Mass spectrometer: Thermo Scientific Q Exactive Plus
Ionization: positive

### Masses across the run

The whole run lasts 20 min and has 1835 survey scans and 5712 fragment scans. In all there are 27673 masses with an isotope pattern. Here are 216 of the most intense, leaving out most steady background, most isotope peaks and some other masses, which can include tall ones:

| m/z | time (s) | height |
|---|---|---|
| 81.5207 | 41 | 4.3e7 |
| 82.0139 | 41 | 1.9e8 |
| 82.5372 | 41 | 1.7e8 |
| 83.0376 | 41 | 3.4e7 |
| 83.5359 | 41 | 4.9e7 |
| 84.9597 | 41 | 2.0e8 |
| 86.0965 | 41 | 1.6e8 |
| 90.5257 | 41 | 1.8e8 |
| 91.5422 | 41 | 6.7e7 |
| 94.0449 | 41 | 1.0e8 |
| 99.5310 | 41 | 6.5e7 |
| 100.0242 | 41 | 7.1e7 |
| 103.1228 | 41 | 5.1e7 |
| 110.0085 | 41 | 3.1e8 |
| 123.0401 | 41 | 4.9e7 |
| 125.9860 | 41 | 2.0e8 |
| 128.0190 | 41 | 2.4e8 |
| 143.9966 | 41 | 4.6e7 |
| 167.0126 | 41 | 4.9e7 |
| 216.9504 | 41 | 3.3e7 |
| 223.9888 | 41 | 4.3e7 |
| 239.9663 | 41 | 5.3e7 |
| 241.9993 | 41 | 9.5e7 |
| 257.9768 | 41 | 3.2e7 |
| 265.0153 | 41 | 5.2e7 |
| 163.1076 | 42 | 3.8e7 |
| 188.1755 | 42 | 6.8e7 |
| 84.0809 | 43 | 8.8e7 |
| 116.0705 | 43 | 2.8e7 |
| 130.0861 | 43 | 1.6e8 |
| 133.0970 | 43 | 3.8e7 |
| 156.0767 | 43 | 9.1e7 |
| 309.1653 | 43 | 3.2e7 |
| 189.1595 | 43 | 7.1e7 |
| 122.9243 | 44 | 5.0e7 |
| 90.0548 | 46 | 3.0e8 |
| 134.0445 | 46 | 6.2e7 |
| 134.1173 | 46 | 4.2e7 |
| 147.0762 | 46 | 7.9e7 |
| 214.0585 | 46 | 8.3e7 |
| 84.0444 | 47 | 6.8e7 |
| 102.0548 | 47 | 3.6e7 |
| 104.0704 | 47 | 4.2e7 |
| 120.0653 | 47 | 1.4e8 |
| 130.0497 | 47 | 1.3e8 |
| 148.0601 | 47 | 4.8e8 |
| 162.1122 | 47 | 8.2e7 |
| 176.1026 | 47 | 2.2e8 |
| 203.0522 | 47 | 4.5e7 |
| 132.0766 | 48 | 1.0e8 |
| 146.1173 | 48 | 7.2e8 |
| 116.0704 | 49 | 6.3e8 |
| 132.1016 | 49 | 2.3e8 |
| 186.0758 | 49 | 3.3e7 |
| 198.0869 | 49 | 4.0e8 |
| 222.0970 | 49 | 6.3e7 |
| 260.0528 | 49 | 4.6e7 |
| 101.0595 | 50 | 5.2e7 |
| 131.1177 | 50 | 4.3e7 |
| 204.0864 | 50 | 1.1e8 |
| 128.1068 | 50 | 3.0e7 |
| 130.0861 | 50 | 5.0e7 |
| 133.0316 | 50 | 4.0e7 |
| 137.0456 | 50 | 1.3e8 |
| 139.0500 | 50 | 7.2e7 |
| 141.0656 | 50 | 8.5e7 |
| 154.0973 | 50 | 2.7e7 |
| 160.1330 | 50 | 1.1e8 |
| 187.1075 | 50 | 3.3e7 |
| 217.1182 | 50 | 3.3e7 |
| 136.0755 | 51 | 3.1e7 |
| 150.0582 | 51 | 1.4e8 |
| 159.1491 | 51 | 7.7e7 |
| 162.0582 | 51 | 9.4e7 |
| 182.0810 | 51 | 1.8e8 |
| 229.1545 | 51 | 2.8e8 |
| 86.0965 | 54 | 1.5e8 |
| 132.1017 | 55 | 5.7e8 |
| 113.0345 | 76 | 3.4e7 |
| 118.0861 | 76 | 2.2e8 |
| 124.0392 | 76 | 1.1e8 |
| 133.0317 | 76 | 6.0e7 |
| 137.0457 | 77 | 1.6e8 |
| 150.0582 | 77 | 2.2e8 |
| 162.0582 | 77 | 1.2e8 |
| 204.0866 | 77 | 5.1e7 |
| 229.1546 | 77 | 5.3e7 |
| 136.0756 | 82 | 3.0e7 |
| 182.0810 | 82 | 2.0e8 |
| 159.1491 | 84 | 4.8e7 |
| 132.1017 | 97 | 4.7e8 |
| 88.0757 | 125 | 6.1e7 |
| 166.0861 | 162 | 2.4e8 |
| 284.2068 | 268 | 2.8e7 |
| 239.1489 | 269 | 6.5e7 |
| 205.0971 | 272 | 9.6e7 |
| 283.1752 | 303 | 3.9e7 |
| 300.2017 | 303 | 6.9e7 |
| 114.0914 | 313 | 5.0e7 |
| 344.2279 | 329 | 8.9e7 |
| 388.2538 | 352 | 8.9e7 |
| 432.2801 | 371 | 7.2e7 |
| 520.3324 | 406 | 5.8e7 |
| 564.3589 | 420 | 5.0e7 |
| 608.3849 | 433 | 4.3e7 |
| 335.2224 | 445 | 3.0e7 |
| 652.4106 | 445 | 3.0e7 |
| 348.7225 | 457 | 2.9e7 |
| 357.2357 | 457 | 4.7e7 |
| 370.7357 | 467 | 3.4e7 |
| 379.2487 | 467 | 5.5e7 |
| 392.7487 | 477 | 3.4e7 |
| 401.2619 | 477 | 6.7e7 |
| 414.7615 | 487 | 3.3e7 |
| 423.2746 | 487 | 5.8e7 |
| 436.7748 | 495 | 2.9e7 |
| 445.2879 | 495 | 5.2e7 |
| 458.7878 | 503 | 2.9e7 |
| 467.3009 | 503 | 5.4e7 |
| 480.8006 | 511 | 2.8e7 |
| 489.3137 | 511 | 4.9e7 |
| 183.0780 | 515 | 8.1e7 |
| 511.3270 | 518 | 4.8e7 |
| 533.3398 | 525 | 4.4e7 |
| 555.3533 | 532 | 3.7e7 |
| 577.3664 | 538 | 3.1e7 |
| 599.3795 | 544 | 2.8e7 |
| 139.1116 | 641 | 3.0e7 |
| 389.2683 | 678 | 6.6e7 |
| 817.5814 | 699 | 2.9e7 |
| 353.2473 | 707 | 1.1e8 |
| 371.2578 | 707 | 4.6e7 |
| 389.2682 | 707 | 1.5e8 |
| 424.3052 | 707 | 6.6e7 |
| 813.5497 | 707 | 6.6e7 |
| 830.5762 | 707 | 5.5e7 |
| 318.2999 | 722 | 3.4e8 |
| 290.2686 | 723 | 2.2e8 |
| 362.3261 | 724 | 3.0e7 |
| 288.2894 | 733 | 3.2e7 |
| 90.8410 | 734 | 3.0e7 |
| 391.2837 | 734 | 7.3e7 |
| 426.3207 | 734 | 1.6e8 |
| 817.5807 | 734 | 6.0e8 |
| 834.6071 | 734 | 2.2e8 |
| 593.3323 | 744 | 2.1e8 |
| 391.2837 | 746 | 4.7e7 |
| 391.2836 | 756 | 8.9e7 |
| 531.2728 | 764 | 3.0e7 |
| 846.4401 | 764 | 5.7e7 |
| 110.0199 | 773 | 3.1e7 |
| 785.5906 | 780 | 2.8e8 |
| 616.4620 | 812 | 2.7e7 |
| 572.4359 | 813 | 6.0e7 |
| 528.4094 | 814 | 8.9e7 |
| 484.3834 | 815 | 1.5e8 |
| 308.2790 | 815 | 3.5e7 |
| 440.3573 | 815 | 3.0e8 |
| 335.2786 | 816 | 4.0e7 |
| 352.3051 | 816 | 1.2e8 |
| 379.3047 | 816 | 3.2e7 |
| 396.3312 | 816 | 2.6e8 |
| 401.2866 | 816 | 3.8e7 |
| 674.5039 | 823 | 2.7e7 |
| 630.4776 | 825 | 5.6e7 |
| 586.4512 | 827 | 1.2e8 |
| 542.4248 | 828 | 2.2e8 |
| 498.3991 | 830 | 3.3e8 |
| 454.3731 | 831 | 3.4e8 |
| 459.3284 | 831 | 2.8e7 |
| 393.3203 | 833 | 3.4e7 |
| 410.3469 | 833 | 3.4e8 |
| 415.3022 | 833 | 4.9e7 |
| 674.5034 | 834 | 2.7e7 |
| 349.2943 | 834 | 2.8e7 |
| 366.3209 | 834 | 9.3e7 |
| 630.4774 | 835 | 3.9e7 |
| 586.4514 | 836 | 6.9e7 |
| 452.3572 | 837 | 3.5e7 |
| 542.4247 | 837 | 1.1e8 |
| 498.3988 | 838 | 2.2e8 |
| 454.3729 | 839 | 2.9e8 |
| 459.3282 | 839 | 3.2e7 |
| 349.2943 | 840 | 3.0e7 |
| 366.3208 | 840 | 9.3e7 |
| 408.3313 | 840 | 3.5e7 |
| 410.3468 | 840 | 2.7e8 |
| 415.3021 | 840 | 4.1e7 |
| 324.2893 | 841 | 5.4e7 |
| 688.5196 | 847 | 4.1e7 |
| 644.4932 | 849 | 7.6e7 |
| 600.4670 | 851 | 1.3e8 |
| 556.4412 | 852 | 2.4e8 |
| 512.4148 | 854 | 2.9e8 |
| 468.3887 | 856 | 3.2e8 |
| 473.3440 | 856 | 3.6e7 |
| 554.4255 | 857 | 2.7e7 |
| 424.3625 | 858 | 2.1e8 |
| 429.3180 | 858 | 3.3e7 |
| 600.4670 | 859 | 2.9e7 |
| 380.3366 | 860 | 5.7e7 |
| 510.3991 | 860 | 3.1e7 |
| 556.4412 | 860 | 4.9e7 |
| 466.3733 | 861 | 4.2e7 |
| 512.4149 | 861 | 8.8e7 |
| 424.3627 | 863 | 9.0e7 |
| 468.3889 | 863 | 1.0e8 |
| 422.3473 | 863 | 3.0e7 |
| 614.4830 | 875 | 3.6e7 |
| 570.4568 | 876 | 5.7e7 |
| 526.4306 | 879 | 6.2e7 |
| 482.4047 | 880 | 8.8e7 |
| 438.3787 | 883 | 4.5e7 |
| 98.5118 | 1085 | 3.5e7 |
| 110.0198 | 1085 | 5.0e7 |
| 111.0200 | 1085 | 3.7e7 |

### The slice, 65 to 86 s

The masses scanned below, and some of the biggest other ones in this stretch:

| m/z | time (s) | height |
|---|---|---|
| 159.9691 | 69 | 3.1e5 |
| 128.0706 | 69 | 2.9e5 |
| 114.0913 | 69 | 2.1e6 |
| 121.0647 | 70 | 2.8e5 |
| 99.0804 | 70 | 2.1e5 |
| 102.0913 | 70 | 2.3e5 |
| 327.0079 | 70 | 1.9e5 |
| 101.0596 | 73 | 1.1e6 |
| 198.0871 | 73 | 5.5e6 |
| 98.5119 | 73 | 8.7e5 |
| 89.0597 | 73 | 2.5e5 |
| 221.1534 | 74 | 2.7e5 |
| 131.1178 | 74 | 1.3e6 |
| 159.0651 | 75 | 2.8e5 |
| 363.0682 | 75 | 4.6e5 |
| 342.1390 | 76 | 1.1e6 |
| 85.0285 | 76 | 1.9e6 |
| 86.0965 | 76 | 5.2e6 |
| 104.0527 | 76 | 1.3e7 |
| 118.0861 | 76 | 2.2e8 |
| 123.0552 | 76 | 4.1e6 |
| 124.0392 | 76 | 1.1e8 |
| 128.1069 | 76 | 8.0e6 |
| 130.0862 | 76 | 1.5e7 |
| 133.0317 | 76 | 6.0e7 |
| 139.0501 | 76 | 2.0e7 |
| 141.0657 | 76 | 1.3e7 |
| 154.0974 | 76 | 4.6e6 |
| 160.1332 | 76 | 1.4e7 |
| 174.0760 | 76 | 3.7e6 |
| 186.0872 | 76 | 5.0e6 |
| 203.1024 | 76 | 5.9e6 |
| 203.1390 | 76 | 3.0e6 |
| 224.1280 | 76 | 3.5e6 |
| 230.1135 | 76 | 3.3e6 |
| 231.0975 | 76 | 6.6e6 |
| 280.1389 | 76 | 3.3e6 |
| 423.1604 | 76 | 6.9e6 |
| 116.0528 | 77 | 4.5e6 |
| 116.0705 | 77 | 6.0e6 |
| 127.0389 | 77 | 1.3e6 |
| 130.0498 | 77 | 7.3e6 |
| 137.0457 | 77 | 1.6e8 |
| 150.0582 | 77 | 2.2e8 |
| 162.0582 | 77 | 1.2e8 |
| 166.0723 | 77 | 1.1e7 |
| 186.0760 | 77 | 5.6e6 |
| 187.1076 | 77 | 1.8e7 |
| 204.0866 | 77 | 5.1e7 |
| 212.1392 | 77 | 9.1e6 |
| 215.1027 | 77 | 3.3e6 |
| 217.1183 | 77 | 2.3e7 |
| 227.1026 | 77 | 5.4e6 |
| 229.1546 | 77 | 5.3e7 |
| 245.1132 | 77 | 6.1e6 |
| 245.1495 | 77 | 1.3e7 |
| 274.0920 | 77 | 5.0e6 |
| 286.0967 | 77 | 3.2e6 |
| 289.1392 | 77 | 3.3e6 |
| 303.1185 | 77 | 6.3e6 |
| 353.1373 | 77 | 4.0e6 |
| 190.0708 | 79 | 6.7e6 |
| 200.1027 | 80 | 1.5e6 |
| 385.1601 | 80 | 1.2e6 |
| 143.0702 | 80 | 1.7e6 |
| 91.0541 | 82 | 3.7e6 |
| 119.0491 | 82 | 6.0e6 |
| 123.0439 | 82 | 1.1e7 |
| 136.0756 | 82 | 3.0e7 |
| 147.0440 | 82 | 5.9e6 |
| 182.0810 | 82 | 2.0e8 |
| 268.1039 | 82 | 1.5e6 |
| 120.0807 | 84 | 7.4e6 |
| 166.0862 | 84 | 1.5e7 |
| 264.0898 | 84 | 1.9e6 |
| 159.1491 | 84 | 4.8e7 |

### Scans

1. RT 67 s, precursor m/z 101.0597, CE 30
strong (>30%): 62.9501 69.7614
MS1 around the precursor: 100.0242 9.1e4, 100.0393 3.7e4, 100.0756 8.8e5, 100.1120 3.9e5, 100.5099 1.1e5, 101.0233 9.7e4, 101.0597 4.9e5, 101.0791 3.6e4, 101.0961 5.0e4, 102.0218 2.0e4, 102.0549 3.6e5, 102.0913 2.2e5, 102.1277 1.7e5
Tentative composition C5H9O2+. A better scan would help confirm this. Some main peaks are unassigned, so the spectrum may be mixed.

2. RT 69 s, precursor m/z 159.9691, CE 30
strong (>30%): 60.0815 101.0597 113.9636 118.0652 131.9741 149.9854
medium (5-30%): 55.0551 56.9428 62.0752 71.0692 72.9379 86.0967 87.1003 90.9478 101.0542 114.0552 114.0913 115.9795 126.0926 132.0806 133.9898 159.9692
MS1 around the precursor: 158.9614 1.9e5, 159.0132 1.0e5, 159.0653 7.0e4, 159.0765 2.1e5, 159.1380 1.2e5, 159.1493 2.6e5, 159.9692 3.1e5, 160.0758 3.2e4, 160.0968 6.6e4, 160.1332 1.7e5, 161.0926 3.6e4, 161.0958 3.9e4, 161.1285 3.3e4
Likely iron adduct ion: FeC3H6NO3+. The spectrum may be mixed.

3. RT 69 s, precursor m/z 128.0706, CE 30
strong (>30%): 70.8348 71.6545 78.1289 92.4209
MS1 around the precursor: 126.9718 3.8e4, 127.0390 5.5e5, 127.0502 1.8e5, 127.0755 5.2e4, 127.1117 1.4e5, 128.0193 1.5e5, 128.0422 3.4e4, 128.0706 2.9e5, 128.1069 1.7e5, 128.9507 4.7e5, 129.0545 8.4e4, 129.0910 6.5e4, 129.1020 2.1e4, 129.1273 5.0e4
Tentative composition C6H10NO2+. A better scan would help confirm this. Some main peaks are unassigned, so the spectrum may be mixed. The spectrum may be mixed.

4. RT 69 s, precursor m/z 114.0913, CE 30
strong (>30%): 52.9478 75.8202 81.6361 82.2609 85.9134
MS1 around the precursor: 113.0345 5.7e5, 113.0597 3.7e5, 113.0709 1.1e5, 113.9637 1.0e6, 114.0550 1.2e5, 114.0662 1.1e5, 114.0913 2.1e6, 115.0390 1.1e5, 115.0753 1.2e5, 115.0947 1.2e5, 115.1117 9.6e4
The ion is C6H12NO+. A better scan would help confirm this. Some main peaks are unassigned, so the spectrum may be mixed.

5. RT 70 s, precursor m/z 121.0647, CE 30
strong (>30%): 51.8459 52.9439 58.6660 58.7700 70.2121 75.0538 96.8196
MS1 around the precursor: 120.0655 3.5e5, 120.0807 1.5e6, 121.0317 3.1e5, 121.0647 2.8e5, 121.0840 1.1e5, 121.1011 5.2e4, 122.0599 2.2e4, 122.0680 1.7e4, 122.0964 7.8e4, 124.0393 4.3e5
Tentative composition C8H9O+. A better scan would help confirm this. Some main peaks are unassigned, so the spectrum may be mixed. The spectrum may be mixed.

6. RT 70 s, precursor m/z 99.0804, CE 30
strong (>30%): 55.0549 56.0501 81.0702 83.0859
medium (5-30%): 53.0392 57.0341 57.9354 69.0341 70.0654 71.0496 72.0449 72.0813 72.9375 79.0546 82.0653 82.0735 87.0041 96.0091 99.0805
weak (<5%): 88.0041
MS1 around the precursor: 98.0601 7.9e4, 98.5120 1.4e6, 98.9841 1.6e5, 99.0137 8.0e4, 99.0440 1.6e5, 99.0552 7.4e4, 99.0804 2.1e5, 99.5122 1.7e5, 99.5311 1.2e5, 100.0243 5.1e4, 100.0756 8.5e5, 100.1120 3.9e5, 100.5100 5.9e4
Likely formula C6H10O ([M+H]+, ion C6H11O+). The spectrum may be mixed.

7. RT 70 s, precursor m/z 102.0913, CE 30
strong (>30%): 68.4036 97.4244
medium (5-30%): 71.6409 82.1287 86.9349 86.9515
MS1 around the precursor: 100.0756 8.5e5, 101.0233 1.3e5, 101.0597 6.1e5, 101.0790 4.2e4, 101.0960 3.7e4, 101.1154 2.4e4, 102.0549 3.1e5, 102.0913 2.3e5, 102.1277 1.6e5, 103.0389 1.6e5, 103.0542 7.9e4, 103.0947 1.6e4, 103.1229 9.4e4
Tentative composition C5H12NO+. A better scan would help confirm this. Some main peaks are unassigned, so the spectrum may be mixed. The spectrum may be mixed.

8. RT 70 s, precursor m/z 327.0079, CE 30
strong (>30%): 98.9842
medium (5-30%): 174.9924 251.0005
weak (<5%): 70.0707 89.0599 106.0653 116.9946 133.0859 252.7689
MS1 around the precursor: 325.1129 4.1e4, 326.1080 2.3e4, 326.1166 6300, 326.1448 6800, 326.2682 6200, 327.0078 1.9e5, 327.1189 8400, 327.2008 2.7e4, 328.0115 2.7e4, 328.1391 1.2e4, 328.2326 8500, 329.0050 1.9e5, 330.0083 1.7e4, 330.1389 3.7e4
Tentative composition C9H19Cl3O4P+.
Chance of each structure for C9H18Cl3O4P [M+H]+: Tris(2-chloropropyl) phosphate, CC(Cl)COP(=O)(OCC(C)Cl)OCC(C)Cl, p=0.19 | Tris(1-chloro-2-propyl)phosphate, CC(CCl)OP(=O)(OC(C)CCl)OC(C)CCl, p=0.17 | bis(1-chloropropan-2-yl) 2-chloropropyl phosphate, CC(Cl)COP(=O)(OC(C)CCl)OC(C)CCl, p=0.06 | 1-chloropropan-2-yl bis(2-chloropropyl) phosphate, CC(Cl)COP(=O)(OCC(C)Cl)OC(C)CCl, p=0.04 | Tris(3-chloropropyl) phosphate, O=P(OCCCCl)(OCCCCl)OCCCCl, p=0.04 | other, p=0.50

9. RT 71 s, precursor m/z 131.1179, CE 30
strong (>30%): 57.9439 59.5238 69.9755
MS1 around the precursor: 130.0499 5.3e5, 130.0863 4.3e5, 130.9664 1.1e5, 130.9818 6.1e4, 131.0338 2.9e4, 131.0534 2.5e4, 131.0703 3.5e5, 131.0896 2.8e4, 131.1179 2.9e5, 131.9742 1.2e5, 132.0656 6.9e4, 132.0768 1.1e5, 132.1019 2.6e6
Tentative composition C6H15N2O+. A better scan would help confirm this. Some main peaks are unassigned, so the spectrum may be mixed. The spectrum may be mixed.

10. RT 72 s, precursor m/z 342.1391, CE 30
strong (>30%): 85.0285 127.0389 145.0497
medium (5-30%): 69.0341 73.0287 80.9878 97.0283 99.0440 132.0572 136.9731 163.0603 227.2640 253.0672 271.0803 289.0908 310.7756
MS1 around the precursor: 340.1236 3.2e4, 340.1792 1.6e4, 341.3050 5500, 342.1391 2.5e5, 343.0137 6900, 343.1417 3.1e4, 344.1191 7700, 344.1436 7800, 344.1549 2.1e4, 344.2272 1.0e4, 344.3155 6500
Likely formula C12H20O10 ([M+NH4]+, ion C12H24NO10+).
Chance of each structure for C12H20O10 [M+NH4]+: bis-fructose 2',1:2,1'-dianhydride, OCC1OC2(COC3(CO2)OC(CO)C(O)C3O)C(O)C1O, p=0.11 | OCC1OC(O)C(O)C(O)C1OC1OC2COC(C2O)C1O, p=0.10 | OCC1OC2OCC3(OCC(O)C(O)C3O)OC2C(O)C1O, p=0.10 | OCC1OC2OC3C(OC(CO)C(O)C3O)OC2C(O)C1O, p=0.10 | OCC1OC2OCC3(OC(CO)C(O)C3O)OC2C(O)C1O, p=0.09 | other, p=0.50
Peaks: 289.0908 = C12H17O8+ loss of 2 H2O + NH3 | 271.0803 = C12H15O7+ | 163.0603 = C6H11O5+ | 145.0497 = C6H9O4+ | 127.0389 = C6H7O3+ | 99.0440 = C5H7O2+ | 97.0283 = C5H5O2+ | 85.0285 = C4H5O2+ | 73.0287 = C3H5O2+ | 69.0341 = C4H5O+

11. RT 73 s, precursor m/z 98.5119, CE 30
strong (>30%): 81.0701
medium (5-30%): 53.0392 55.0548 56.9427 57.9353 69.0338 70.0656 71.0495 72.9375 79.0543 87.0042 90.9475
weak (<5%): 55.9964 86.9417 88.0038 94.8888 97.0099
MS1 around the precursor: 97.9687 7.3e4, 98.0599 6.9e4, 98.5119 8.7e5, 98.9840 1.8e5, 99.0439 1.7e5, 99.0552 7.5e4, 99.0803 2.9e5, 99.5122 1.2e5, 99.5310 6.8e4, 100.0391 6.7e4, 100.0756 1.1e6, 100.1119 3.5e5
Formula: undetermined. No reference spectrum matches. The spectrum may be mixed.

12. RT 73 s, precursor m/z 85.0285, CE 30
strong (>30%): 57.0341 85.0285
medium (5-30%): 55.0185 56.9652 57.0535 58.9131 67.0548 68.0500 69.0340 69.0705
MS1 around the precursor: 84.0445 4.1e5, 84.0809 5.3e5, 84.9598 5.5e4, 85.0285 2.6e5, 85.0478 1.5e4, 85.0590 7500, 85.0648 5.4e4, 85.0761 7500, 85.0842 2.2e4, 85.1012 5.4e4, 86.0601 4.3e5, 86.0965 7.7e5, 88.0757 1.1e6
Comes out with scan 10, whose fragments include this mass, so it may be a piece formed before the scan. From this scan alone: Tentative composition C4H5O2+. A better scan would help confirm this.

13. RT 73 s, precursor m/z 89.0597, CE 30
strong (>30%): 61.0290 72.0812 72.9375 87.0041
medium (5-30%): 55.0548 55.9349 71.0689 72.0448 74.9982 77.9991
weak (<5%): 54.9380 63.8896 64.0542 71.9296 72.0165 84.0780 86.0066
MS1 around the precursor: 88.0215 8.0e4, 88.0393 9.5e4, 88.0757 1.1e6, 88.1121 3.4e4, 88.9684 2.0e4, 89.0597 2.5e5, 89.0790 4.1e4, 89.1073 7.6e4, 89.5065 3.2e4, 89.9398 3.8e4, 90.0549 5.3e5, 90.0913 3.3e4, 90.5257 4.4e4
The ion is C4H9O2+. A better scan would help confirm this. Some main peaks are unassigned, so the spectrum may be mixed.

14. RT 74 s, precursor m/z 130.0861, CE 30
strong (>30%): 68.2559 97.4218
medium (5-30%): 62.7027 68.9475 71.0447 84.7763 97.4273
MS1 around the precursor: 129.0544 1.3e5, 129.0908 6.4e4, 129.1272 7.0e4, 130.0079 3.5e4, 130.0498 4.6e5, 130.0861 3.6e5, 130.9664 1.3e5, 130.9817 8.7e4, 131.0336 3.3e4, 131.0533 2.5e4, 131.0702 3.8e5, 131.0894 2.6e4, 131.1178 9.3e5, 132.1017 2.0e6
Tentative composition C6H12NO2+. A better scan would help confirm this. Some main peaks are unassigned, so the spectrum may be mixed. The spectrum may be mixed.

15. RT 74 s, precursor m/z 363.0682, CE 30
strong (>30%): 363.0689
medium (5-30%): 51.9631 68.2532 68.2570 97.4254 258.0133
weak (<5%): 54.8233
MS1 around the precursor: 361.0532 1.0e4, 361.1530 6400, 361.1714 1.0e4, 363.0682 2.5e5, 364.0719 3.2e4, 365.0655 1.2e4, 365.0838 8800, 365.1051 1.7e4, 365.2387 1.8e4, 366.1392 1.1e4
Appears at about the same time as scan 10, and together they fit one molecule, C12H20O10, as [M+NH4]+ there and [M+K]+ here. That would make the ion C12H20KO10+.

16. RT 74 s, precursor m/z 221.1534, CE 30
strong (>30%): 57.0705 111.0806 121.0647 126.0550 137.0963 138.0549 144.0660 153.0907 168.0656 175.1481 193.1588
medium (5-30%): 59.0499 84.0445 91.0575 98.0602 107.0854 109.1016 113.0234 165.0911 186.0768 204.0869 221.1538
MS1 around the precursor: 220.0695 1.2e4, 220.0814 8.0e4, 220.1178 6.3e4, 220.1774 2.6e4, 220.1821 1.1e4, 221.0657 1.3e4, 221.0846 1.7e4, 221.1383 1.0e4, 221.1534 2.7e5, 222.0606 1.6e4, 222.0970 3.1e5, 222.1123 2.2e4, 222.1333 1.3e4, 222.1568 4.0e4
The ion is C14H21O2+. A better scan would help confirm this.

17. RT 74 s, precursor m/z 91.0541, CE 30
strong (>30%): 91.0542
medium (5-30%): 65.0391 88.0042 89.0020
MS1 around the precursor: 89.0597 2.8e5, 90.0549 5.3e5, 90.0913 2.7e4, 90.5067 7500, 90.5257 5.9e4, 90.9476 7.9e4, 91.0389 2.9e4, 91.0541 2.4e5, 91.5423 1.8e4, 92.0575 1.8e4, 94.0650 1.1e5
Tentative composition C7H7+.

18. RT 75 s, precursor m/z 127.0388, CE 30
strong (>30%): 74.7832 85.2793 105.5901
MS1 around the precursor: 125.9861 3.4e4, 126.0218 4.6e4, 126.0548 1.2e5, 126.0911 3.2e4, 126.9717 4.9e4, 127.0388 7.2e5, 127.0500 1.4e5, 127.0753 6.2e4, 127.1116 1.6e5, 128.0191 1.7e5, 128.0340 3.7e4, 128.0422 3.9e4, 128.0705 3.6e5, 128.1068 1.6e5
Tentative composition C6H7O3+. This ion alone may not settle the call. Some main peaks are unassigned, so the spectrum may be mixed.

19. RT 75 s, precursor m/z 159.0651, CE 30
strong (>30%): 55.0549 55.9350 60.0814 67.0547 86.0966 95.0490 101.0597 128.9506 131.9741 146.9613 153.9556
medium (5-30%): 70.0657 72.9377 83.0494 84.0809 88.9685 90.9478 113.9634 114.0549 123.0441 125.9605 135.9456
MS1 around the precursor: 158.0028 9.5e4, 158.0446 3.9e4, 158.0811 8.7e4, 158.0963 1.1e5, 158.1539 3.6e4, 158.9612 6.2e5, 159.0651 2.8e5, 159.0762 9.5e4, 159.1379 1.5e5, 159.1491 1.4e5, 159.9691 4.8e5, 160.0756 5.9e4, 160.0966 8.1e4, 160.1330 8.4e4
Losses from the precursor: CH2O2 + H2O to 95.0490. Low-mass fragments fit 114.0549 C5H8NO2+, 101.0597 C5H9O2+, 95.0490 C6H7O+, 83.0494 C5H7O+, 67.0547 C5H7+, 55.0549 C4H7+. Formula: undetermined. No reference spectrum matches. The spectrum may be mixed.

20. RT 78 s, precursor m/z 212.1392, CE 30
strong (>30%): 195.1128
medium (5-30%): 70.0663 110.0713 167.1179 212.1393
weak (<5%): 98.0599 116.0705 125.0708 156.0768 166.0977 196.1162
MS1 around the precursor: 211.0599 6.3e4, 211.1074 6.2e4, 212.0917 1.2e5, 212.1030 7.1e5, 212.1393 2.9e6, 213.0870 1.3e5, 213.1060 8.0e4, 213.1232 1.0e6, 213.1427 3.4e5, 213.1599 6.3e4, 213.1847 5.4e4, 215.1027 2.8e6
The ion is C10H18N3O2+.
Chance of each structure: O=C1C2CCCN2C(=O)C2CCCN12 as [M+NH4]+, p=0.17 | NCCCC1NC(=O)C2CCCN2C1=O as [M+H]+, p=0.04 | other, p=0.79
Peaks: 212.1393 = precursor | 195.1128 = C10H15N2O2+ loss of NH3 | 167.1179 = C9H15N2O+ loss of CH3NO | 125.0708 = C6H9N2O+ loss of C4H9NO | 110.0713 = C5H8N3+

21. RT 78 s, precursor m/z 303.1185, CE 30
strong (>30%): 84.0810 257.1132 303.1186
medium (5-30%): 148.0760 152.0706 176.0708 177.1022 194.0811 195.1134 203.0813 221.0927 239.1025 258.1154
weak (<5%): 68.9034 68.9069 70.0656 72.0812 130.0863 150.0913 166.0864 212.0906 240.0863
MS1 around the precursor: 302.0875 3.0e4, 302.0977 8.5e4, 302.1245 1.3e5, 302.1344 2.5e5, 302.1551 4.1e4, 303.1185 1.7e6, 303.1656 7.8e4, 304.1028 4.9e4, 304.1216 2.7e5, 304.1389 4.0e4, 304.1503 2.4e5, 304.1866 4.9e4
The ion is C12H19N2O7+. Class: Carboxylic acids and derivatives.
Chance of each structure for C12H18N2O7 [M+H]+: NC(CCCCN1C(=O)CC(O)(CC(=O)O)C1=O)C(=O)O, p=0.05 | 6-amino-4-(2-amino-2-carboxyethyl)-5-oxonon-3-enedioic acid, NC(CC(=CCC(=O)O)C(=O)C(N)CCC(=O)O)C(=O)O, p=0.04 | NC(CCCCNC(=O)CC(=CC(=O)O)C(=O)O)C(=O)O (in silico), p=0.04 | NC(CCCCNC(=O)C(=CC(=O)O)CC(=O)O)C(=O)O (in silico), p=0.03 | other, p=0.84
Peaks: 303.1186 = precursor | 257.1132 = C11H17N2O5+ loss of CH2O2 | 239.1025 = C11H15N2O4+ loss of CH2O2 + H2O | 221.0927 = C11H13N2O3+ | 203.0813 = C11H11N2O2+ | 195.1134 = C10H15N2O2+ | 194.0811 = C10H12NO3+ | 177.1022 = C10H13N2O+ | 176.0708 = C10H10NO2+ | 166.0864 = C9H12NO2+ | 152.0706 = C8H10NO2+ | 148.0760 = C9H10NO+ | 84.0810 = C5H10N+ | 70.0656 = C4H8N+

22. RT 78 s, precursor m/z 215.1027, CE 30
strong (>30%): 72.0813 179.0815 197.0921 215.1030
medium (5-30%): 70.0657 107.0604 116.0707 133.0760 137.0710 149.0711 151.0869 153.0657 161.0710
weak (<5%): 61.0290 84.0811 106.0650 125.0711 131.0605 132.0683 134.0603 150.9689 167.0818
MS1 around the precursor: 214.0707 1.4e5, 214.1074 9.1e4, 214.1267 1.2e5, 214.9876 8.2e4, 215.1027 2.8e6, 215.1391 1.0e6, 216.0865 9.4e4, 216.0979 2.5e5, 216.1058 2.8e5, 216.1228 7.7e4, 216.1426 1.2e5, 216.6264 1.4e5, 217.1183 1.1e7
Likely formula C9H14N2O4 ([M+H]+, ion C9H15N2O4+).
Peaks: 215.1030 = precursor | 197.0921 = C9H13N2O3+ loss of H2O | 179.0815 = C9H11N2O2+ loss of 2 H2O | 161.0710 = C9H9N2O+ loss of 3 H2O | 153.0657 = C7H9N2O2+ loss of C2H6O2 | 151.0869 = C8H11N2O+ loss of CH2O2 + H2O | 149.0711 = C8H9N2O+ | 137.0710 = C7H9N2O+ loss of C2H6O3 | 134.0603 = C8H8NO+ | 116.0707 = C5H10NO2+ loss of C4H5NO2 | 107.0604 = C6H7N2+ | 106.0650 = C7H8N+ | 72.0813 = C4H10N+ | 70.0657 = C4H8N+

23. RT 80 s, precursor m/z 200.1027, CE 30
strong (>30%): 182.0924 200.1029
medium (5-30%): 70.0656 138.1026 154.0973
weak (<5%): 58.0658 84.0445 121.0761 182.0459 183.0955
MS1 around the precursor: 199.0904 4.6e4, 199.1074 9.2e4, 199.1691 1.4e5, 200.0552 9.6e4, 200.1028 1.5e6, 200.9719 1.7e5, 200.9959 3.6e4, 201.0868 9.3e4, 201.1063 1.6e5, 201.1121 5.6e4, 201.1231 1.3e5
Likely formula C8H13N3O3 ([M+H]+, ion C8H14N3O3+). Class: Carboxylic acids and derivatives.
Peaks: 200.1029 = precursor | 182.0924 = C8H12N3O2+ loss of H2O | 154.0973 = C7H12N3O+ loss of CH2O2 | 138.1026 = C7H12N3+ loss of CH2O3 | 70.0656 = C4H8N+

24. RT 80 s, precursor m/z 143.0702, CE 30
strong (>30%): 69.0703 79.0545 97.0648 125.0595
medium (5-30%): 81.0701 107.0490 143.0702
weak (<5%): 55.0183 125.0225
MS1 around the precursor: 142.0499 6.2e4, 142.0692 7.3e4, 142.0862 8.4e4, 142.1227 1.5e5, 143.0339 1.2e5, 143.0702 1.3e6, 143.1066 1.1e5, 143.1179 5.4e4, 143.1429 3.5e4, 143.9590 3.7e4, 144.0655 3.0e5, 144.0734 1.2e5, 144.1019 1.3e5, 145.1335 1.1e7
The ion is C7H11O3+.
Peaks: 143.0702 = precursor | 125.0595 = C7H9O2+ loss of H2O | 107.0490 = C7H7O+ loss of 2 H2O | 97.0648 = C6H9O+ loss of CH2O2 | 81.0701 = C6H9+ loss of CH2O3 | 79.0545 = C6H7+ loss of CH2O2 + H2O | 69.0703 = C5H9+ loss of C2H2O3 | 55.0183 = C3H3O+ loss of C4H8O2

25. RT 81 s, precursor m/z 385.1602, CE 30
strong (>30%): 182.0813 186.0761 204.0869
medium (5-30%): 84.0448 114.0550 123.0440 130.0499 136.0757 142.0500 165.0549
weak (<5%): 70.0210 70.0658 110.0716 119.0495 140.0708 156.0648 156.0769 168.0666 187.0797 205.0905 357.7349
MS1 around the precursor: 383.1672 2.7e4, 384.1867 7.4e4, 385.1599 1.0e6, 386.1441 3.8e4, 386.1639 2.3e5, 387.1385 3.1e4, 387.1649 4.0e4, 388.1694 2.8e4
Likely formula C17H24N2O8 ([M+H]+, ion C17H25N2O8+). Class: Carboxylic acids and derivatives.
Chance of each structure for C17H24N2O8 [M+H]+: O=C(CCC(NCC(O)CO)C(=O)O)NC(Cc1ccc(O)cc1)C(=O)O (in silico), p=0.22 | other, p=0.78
Peaks: 204.0869 = C8H14NO5+ | 186.0761 = C8H12NO4+ | 182.0813 = C9H12NO3+ | 165.0549 = C9H9O3+ | 142.0500 = C6H8NO3+ | 136.0757 = C8H10NO+ | 130.0499 = C5H8NO3+ | 123.0440 = C7H7O2+ | 114.0550 = C5H8NO2+ | 84.0448 = C4H6NO+

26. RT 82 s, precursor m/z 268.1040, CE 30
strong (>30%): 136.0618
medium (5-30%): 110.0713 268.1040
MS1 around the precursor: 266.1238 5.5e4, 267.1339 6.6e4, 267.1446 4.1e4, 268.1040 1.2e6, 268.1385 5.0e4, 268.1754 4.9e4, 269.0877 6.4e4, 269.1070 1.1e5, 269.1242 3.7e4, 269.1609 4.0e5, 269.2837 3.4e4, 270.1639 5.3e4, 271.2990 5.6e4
C10H13N5O4, seen as [M+H]+; assigned to Adenosine, Nc1ncnc2c1ncn2C1OC(CO)C(O)C1O. Class: Purine nucleosides.
Chance of each structure for C10H13N5O4 [M+H]+: Adenosine, Nc1ncnc2c1ncn2C1OC(CO)C(O)C1O, p=0.92 | other, p=0.08
Peaks: 268.1040 = precursor | 136.0618 = C5H6N5+ protonated adenine | 110.0713 = C5H8N3+

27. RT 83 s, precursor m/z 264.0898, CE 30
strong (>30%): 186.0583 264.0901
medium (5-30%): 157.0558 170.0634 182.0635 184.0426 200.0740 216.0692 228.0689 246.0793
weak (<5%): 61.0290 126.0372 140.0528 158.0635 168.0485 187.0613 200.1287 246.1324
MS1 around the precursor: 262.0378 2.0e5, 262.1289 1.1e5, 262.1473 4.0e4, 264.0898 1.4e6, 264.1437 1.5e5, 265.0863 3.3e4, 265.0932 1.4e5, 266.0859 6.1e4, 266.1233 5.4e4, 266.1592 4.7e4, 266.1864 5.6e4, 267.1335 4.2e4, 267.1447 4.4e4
Likely formula C10H17NO5S ([M+H]+, ion C10H18NO5S+). Class: Azoles.
Peaks: 264.0901 = precursor | 246.0793 = C10H16NO4S+ loss of H2O | 228.0689 = C10H14NO3S+ loss of 2 H2O | 216.0692 = C9H14NO3S+ loss of CH4O2 | 200.0740 = C9H14NO2S+ loss of CH2O2 + H2O | 186.0583 = C8H12NO2S+ loss of C2H6O3 | 184.0426 = C8H10NO2S+ | 182.0635 = C9H12NOS+ | 170.0634 = C8H12NOS+ loss of C2H6O4 | 168.0485 = C8H10NOS+

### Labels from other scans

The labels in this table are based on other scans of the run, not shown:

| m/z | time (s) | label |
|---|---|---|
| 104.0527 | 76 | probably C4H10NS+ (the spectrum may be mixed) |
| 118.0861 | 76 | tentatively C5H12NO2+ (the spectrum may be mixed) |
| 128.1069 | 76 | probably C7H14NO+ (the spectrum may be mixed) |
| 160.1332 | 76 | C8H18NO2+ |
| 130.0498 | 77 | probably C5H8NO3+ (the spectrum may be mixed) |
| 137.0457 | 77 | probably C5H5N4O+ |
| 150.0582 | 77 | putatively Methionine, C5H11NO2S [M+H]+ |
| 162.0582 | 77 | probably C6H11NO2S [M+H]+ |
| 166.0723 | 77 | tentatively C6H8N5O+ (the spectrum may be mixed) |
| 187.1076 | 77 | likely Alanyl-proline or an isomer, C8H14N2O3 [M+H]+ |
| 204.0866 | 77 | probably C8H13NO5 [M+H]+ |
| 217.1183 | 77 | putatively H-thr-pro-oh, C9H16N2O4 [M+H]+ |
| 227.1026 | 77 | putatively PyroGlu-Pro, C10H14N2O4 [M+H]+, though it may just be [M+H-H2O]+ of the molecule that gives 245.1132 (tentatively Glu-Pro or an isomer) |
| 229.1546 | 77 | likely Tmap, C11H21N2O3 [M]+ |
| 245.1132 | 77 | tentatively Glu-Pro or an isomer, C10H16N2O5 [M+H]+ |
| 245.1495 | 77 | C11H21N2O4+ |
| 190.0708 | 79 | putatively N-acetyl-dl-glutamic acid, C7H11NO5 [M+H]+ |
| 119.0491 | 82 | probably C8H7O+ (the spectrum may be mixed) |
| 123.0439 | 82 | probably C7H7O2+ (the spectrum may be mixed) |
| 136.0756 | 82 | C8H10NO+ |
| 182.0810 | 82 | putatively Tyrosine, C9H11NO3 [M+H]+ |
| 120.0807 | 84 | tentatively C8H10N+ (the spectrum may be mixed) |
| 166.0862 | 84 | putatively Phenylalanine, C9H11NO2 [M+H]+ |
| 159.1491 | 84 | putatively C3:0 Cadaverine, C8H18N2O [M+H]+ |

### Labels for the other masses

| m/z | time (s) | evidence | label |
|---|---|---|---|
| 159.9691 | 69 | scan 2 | probably an iron adduct ion |
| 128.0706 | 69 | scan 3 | tentatively C6H10NO2+ (the spectrum may be mixed) |
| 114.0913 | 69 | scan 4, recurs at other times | probably C6H12NO+ (the spectrum may be mixed) (perhaps background, or a peak's tail) |
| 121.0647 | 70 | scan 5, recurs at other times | tentatively C8H9O+ (the spectrum may be mixed) (perhaps background, or a peak's tail) |
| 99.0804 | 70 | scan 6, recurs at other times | probably C6H10O [M+H]+ (the spectrum may be mixed) (perhaps background, or a peak's tail) |
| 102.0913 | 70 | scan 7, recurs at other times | tentatively C5H12NO+ (the spectrum may be mixed) (perhaps background, or a peak's tail) |
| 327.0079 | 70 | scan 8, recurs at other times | tentatively C9H19Cl3O4P+ (perhaps background, or a peak's tail) |
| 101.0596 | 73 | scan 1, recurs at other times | tentatively C5H9O2+ (the spectrum may be mixed) (perhaps background, or a peak's tail) |
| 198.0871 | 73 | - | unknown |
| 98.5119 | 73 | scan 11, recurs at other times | unknown (perhaps background, or a peak's tail) |
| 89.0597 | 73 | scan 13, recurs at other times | probably C4H9O2+ (the spectrum may be mixed) (perhaps background, or a peak's tail) |
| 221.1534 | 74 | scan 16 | probably C14H21O2+ |
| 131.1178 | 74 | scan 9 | tentatively C6H15N2O+ (the spectrum may be mixed) |
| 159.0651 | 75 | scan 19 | unknown |
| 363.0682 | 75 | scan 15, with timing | probably [M+K]+ of the molecule that gives 342.1390 (C12H20O10) |
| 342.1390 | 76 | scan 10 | probably C12H20O10 [M+NH4]+ |
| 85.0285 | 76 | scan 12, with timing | C4H5O2+, probably an in-source fragment of the molecule that gives 342.1390 (C12H20O10) |
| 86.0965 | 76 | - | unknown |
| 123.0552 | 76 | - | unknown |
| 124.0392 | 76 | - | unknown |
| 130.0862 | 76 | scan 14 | tentatively C6H12NO2+ (the spectrum may be mixed) |
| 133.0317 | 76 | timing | probably [M+H-NH3]+ of the molecule that gives 150.0582 (putatively Methionine) |
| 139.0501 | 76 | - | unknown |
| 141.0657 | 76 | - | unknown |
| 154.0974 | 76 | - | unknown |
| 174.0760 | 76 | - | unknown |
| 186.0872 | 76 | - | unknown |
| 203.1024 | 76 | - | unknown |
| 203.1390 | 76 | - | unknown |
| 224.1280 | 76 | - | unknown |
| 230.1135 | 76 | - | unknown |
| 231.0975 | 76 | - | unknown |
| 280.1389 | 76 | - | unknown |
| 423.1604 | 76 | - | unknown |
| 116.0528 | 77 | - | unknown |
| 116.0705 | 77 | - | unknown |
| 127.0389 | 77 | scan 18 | tentatively C6H7O3+ (the spectrum may be mixed) |
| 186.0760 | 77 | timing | probably [M+H-H2O]+ of the molecule that gives 204.0866 (C8H13NO5) |
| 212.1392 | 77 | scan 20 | C10H18N3O2+ |
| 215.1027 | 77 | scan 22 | probably C9H14N2O4 [M+H]+ |
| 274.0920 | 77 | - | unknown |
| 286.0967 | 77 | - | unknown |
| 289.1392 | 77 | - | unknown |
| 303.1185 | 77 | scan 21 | C12H19N2O7+ |
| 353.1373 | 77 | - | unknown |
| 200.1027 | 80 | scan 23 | probably C8H13N3O3 [M+H]+ |
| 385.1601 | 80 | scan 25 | probably C17H24N2O8 [M+H]+ |
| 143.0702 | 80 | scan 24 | C7H11O3+ |
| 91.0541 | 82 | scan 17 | tentatively C7H7+ |
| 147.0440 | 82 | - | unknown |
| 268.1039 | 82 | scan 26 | Adenosine, C10H13N5O4 [M+H]+ |
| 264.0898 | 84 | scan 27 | probably C10H17NO5S [M+H]+ |

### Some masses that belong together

- At 76 s, 3 masses probably come from one molecule, C12H20O10: 342.1390 [M+NH4]+, 363.0682 [M+K]+ and 85.0285 fragment.
- At 77 s, 2 masses probably come from one molecule, putatively Methionine (C5H11NO2S): 150.0582 [M+H]+ and 133.0317 [M+H-NH3]+.
- At 77 s, 2 masses probably come from one molecule, C8H13NO5: 204.0866 [M+H]+ and 186.0760 [M+H-H2O]+.